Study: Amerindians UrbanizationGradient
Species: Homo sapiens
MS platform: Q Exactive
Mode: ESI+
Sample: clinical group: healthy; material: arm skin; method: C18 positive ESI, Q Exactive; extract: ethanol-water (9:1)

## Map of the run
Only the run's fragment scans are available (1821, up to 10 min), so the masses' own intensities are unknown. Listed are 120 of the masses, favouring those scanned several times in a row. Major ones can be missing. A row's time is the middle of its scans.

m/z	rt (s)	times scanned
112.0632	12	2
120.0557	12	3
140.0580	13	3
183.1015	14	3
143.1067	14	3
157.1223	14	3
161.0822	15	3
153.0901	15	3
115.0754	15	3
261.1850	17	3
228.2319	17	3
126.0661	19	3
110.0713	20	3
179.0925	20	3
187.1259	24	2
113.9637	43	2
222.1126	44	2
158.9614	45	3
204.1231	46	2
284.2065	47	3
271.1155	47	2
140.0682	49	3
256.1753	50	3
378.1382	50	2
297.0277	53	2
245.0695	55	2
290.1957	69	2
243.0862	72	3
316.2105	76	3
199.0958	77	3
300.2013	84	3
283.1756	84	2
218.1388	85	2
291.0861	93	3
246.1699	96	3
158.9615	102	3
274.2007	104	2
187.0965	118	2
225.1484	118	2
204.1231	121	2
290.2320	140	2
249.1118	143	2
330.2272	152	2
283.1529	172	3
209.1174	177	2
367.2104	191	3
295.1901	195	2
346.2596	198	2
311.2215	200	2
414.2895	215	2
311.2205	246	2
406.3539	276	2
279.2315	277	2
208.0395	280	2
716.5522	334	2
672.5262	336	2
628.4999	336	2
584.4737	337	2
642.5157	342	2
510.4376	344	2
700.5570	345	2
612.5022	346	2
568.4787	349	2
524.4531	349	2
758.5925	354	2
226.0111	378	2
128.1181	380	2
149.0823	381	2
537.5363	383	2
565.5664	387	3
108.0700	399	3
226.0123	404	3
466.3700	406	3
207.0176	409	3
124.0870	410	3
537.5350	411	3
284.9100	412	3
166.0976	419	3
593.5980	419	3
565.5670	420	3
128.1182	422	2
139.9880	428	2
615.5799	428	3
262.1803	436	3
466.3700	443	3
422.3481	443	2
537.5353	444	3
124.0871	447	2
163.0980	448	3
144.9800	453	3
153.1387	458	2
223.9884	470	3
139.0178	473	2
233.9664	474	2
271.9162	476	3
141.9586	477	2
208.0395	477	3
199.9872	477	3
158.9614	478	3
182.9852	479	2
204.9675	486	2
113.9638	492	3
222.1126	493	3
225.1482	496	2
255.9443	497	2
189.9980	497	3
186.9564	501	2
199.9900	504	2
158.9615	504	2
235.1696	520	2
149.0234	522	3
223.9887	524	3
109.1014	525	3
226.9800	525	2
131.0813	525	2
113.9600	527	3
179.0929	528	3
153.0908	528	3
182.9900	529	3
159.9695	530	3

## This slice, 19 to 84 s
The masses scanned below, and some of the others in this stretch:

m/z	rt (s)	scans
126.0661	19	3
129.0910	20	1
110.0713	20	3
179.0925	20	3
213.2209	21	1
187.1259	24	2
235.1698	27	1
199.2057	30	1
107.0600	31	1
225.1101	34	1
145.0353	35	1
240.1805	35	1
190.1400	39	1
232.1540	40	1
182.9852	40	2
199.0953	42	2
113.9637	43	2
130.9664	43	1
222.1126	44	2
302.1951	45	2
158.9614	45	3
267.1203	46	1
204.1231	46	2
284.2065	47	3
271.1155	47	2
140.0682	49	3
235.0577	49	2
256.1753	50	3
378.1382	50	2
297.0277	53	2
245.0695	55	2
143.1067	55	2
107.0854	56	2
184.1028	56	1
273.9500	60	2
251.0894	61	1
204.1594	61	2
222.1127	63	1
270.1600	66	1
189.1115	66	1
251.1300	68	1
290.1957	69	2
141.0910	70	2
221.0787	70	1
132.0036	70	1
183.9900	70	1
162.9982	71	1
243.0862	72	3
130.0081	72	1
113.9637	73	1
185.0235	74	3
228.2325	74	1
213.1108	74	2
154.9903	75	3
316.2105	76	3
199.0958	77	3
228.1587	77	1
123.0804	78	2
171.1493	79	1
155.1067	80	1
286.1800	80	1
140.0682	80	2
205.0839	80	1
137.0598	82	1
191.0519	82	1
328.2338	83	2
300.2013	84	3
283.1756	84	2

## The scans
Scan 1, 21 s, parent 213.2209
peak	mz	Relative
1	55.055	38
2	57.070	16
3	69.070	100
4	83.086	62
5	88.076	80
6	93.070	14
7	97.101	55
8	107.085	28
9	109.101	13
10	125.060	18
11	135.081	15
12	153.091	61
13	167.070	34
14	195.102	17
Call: C14H29O+; most likely C14H28O as [M+H]+. No structure assigned.

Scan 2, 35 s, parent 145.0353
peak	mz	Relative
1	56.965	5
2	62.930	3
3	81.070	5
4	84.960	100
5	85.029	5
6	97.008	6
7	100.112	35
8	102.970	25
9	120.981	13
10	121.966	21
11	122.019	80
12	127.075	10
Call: By mass alone: 85.029 C4H5O2+.

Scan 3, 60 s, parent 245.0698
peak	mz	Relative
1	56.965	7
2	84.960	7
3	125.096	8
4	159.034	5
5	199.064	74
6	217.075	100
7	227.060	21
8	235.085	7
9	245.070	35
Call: Reads as metal adduct ion. (p = 0.85)

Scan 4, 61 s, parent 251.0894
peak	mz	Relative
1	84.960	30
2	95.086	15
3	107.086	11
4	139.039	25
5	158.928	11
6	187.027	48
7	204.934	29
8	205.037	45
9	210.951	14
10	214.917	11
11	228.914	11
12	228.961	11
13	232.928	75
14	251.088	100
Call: Ion formula probably C11H16NaO5+. Another ion of the same compound would help confirm this.

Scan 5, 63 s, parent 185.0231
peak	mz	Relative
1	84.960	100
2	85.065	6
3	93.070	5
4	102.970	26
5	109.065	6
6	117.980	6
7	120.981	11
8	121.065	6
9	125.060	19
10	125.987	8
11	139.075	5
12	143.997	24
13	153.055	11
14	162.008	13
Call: Probably not a sample metabolite as such: calcium adduct ion, CaC5H9N2O3+. A better scan would help confirm this. (p = 0.91)

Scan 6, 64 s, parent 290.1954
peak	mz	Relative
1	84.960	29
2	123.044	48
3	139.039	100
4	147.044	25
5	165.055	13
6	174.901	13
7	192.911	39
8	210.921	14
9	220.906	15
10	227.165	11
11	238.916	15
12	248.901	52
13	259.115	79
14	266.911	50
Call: Unassigned.

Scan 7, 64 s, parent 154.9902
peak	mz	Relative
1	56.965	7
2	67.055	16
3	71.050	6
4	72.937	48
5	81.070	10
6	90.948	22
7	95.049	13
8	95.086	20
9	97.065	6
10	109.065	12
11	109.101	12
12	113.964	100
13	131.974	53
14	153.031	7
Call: Probably not a sample metabolite as such: iron adduct ion, FeC4H7N2O+. (p = 0.96)

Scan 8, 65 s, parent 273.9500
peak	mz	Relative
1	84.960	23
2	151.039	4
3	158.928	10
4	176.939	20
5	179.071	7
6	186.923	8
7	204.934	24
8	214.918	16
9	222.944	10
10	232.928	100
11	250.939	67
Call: Reads as inorganic or metal-containing ion. (p = 0.80)

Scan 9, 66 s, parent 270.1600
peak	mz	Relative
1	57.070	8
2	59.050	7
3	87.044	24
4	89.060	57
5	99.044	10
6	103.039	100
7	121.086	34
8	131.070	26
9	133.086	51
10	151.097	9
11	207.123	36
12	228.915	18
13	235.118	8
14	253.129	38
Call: By mass alone: 59.050 C3H7O+, 57.070 C4H9+.

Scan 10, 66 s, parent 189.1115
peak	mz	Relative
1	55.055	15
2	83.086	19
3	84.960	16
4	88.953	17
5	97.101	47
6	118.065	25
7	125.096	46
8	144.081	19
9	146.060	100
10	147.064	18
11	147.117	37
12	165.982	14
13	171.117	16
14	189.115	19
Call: C9H17O4+; most likely C9H16O4 as [M+H]+. No structure assigned. Much of the strong signal is not assigned to this ion.

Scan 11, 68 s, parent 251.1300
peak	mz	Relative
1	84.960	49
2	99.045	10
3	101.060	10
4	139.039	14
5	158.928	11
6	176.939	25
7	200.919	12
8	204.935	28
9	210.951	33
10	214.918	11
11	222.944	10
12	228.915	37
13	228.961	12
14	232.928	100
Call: By mass alone: 101.060 C5H9O2+, 99.045 C5H7O2+.

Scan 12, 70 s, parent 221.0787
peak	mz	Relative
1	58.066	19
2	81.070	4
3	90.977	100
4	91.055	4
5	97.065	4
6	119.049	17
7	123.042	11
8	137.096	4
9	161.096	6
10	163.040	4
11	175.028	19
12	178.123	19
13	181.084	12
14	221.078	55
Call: Ion formula probably C10H14NaO4+. Much of the strong signal is not assigned to this ion.

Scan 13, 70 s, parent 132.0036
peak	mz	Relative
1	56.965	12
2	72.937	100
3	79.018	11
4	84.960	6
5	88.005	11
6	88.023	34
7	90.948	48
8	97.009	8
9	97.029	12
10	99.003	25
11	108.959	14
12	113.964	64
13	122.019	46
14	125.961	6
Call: Not annotated.

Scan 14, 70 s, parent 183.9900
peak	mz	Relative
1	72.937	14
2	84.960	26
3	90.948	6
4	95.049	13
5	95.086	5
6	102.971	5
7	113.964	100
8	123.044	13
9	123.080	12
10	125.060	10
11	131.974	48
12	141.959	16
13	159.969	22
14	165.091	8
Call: Unassigned.

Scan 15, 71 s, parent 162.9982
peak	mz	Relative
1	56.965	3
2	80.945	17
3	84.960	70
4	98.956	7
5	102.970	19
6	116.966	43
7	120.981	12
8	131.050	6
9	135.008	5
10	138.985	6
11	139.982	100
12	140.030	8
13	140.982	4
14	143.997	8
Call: Reads as inorganic or metal-containing ion. A better scan would help confirm this. (p = 0.78)

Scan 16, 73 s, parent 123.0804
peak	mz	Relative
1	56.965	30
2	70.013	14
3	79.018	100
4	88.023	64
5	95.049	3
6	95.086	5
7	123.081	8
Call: C8H11O+; most likely C8H10O as [M+H]+. No structure assigned. Much of the strong signal is not assigned to this ion.

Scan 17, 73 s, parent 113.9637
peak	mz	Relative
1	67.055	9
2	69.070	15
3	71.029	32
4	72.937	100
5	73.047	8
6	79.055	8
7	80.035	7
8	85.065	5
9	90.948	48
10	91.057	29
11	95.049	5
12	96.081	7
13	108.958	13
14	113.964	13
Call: Probably not a sample metabolite as such: iron adduct ion, FeC2H4NO+. (p = 0.97)

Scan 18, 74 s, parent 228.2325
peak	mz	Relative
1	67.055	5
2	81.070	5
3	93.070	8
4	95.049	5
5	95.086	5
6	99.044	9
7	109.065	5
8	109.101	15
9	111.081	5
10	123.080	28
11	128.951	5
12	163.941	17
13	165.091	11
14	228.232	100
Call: C14H30NO+; most likely C14H26O as [M+NH4]+. No structure assigned.

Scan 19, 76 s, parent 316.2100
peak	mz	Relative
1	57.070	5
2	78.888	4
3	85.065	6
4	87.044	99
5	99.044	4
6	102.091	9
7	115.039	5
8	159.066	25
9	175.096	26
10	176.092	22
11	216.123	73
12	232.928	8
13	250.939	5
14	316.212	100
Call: C16H30NO5+; most likely C16H29NO5 as [M+H]+. No structure assigned. (p = 0.90).
Chance of each structure for C16H29NO5 [M+H]+:
  COC(=O)CCC(=O)OCCN1C(C)(C)CC(O)CC1(C)C: 49%
  C=C(CC(=O)OC)OOCCN1C(C)(C)CC(O)CC1(C)C: 6%
  COC(=O)CCC(=O)OCCN1C(C)(C)CCC(O)C1(C)C: 3%
  none of these: 42%
Peak formulas, by exact mass:
  m/z 316.212 precursor
  m/z 216.123 C10H18NO4+
  m/z 176.092 C7H14NO4+
  m/z 175.096 C8H15O4+
  m/z 159.066 C7H11O4+
  m/z 115.039 C5H7O3+
  m/z 102.091 C5H12NO+
  m/z 99.044 C5H7O2+
  m/z 87.044 C4H7O2+
  m/z 85.065 C5H9O+
  m/z 57.070 C4H9+

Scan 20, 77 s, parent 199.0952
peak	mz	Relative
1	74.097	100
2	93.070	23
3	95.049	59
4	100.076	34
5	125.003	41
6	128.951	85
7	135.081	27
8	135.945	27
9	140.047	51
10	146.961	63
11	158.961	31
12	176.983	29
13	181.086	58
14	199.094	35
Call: The ion is C10H15O4+. A better scan would help confirm this. Much of the strong signal is not assigned to this ion.

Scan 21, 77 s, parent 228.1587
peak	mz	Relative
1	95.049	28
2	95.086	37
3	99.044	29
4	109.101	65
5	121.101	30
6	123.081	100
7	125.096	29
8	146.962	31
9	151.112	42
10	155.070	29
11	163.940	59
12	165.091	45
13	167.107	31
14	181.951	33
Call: C12H22NO3+; most likely C12H18O3 as [M+NH4]+. No structure assigned. (p = 0.76).
Peak formulas, by exact mass:
  m/z 167.107 C10H15O2+ (C2H7NO lost)
  m/z 165.091 C10H13O2+
  m/z 155.070 C8H11O3+ (C4H11N lost)
  m/z 151.112 C10H15O+ (C2H7NO2 lost)
  m/z 125.096 C8H13O+
  m/z 123.081 C8H11O+
  m/z 121.101 C9H13+
  m/z 109.101 C8H13+
  m/z 99.044 C5H7O2+
  m/z 95.086 C7H11+
  m/z 95.049 C6H7O+

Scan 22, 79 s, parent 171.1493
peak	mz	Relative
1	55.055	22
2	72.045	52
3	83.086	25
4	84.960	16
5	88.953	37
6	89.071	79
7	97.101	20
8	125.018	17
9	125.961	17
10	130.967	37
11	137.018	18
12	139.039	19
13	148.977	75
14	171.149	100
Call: Ion formula probably C9H19N2O+.

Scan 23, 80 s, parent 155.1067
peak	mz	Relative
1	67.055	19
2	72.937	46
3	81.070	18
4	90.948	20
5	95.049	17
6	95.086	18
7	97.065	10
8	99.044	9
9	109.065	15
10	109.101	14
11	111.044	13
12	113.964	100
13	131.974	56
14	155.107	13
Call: C9H15O2+; most likely C9H14O2 as [M+H]+. No structure assigned. Much of the strong signal is not assigned to this ion.

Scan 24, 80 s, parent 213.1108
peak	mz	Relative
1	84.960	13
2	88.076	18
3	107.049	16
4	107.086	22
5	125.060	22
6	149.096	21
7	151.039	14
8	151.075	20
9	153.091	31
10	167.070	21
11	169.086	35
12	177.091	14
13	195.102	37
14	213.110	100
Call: Losses from the precursor: 2 H2O to 177.091, C2H6O to 167.070, C2H4O2 to 153.091, CH2O2 + H2O to 149.096. By mass alone: 107.086 C8H11+, 88.076 C4H10NO+.

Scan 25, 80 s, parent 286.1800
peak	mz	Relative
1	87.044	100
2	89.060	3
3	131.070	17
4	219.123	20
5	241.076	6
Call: Ion formula probably C18H24NO2+. (p = 0.79).
Peak formulas, by exact mass:
  m/z 87.044 C4H7O2+

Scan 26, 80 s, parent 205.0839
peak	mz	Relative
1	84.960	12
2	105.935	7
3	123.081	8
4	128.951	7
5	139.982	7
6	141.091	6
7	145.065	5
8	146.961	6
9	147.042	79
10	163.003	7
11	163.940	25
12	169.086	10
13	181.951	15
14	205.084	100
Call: Ion formula probably C10H14NaO3+. (p = 0.78).
Peak formulas, by exact mass:
  m/z 205.084 precursor
  m/z 169.086 C9H13O3+ (CHNa lost)
  m/z 147.042 C7H8NaO2+ (C3H6O lost)
  m/z 145.065 C10H9O+
  m/z 141.091 C8H13O2+ (C2HNaO lost)
  m/z 123.081 C8H11O+ (C2H3NaO2 lost)

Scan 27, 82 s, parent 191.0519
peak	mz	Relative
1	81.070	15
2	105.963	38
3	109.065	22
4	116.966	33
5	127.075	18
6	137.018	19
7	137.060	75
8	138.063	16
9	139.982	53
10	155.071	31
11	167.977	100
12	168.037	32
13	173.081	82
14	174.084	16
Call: Unassigned.

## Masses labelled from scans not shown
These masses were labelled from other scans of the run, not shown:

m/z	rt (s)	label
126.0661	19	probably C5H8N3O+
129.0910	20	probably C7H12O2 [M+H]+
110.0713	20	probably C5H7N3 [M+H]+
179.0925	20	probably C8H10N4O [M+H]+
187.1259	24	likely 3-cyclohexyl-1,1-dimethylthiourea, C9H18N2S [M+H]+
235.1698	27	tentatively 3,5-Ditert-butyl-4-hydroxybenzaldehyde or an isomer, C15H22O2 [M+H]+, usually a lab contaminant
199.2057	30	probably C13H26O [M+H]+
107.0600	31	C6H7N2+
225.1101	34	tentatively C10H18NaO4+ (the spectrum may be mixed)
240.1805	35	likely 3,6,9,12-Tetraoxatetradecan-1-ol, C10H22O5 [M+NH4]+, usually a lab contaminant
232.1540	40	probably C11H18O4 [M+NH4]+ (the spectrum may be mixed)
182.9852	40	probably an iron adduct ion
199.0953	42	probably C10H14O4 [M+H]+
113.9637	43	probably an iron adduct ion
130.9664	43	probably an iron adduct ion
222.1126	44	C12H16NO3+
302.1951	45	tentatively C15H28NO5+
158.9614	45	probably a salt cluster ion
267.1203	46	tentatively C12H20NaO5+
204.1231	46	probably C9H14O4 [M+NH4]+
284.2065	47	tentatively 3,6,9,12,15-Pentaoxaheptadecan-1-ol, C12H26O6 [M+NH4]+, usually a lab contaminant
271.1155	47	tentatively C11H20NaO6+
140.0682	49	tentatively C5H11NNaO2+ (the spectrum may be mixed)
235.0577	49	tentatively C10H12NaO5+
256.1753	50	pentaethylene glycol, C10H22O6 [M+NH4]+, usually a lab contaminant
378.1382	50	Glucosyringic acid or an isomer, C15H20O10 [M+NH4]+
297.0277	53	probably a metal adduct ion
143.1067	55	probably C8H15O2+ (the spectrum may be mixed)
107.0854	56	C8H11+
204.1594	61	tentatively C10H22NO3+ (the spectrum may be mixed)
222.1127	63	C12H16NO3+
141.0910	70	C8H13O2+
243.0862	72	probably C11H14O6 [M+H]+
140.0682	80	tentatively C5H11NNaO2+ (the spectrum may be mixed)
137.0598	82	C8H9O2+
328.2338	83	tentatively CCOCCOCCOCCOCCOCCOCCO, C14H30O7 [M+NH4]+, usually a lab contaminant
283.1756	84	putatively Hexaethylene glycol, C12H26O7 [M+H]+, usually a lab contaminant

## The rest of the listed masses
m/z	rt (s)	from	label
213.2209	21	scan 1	probably C14H28O [M+H]+
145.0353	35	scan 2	unlabelled
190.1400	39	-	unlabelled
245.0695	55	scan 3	probably a metal adduct ion
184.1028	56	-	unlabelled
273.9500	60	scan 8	probably an inorganic or metal-containing ion
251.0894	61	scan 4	tentatively C11H16NaO5+
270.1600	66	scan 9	unlabelled
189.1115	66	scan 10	probably C9H16O4 [M+H]+ (the spectrum may be mixed)
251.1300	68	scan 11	unlabelled
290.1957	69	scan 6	unlabelled
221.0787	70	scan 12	tentatively C10H14NaO4+ (the spectrum may be mixed)
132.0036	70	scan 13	unlabelled
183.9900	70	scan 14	unlabelled
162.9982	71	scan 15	probably an inorganic or metal-containing ion
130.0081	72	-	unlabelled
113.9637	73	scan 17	probably an iron adduct ion
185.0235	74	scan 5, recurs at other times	probably a calcium adduct ion (perhaps background, or a peak's tail)
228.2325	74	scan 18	probably C14H26O [M+NH4]+
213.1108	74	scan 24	unlabelled
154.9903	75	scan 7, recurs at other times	probably an iron adduct ion (perhaps background, or a peak's tail)
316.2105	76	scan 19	probably C16H29NO5 [M+H]+
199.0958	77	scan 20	probably C10H15O4+ (the spectrum may be mixed)
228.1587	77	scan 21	probably C12H18O3 [M+NH4]+
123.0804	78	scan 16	probably C8H10O [M+H]+ (the spectrum may be mixed)
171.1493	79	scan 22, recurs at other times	tentatively C9H19N2O+ (perhaps background, or a peak's tail)
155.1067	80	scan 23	probably C9H14O2 [M+H]+ (the spectrum may be mixed)
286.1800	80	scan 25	tentatively C18H24NO2+
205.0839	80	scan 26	tentatively C10H14NaO3+
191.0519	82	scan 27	unlabelled
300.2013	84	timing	probably [M+NH4]+ of the molecule that gives 283.1756 (putatively Hexaethylene glycol), usually a lab contaminant

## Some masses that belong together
- At 84 s, 2 masses probably come from one molecule, putatively Hexaethylene glycol (C12H26O7), usually a lab contaminant: 283.1756 [M+H]+ and 300.2013 [M+NH4]+.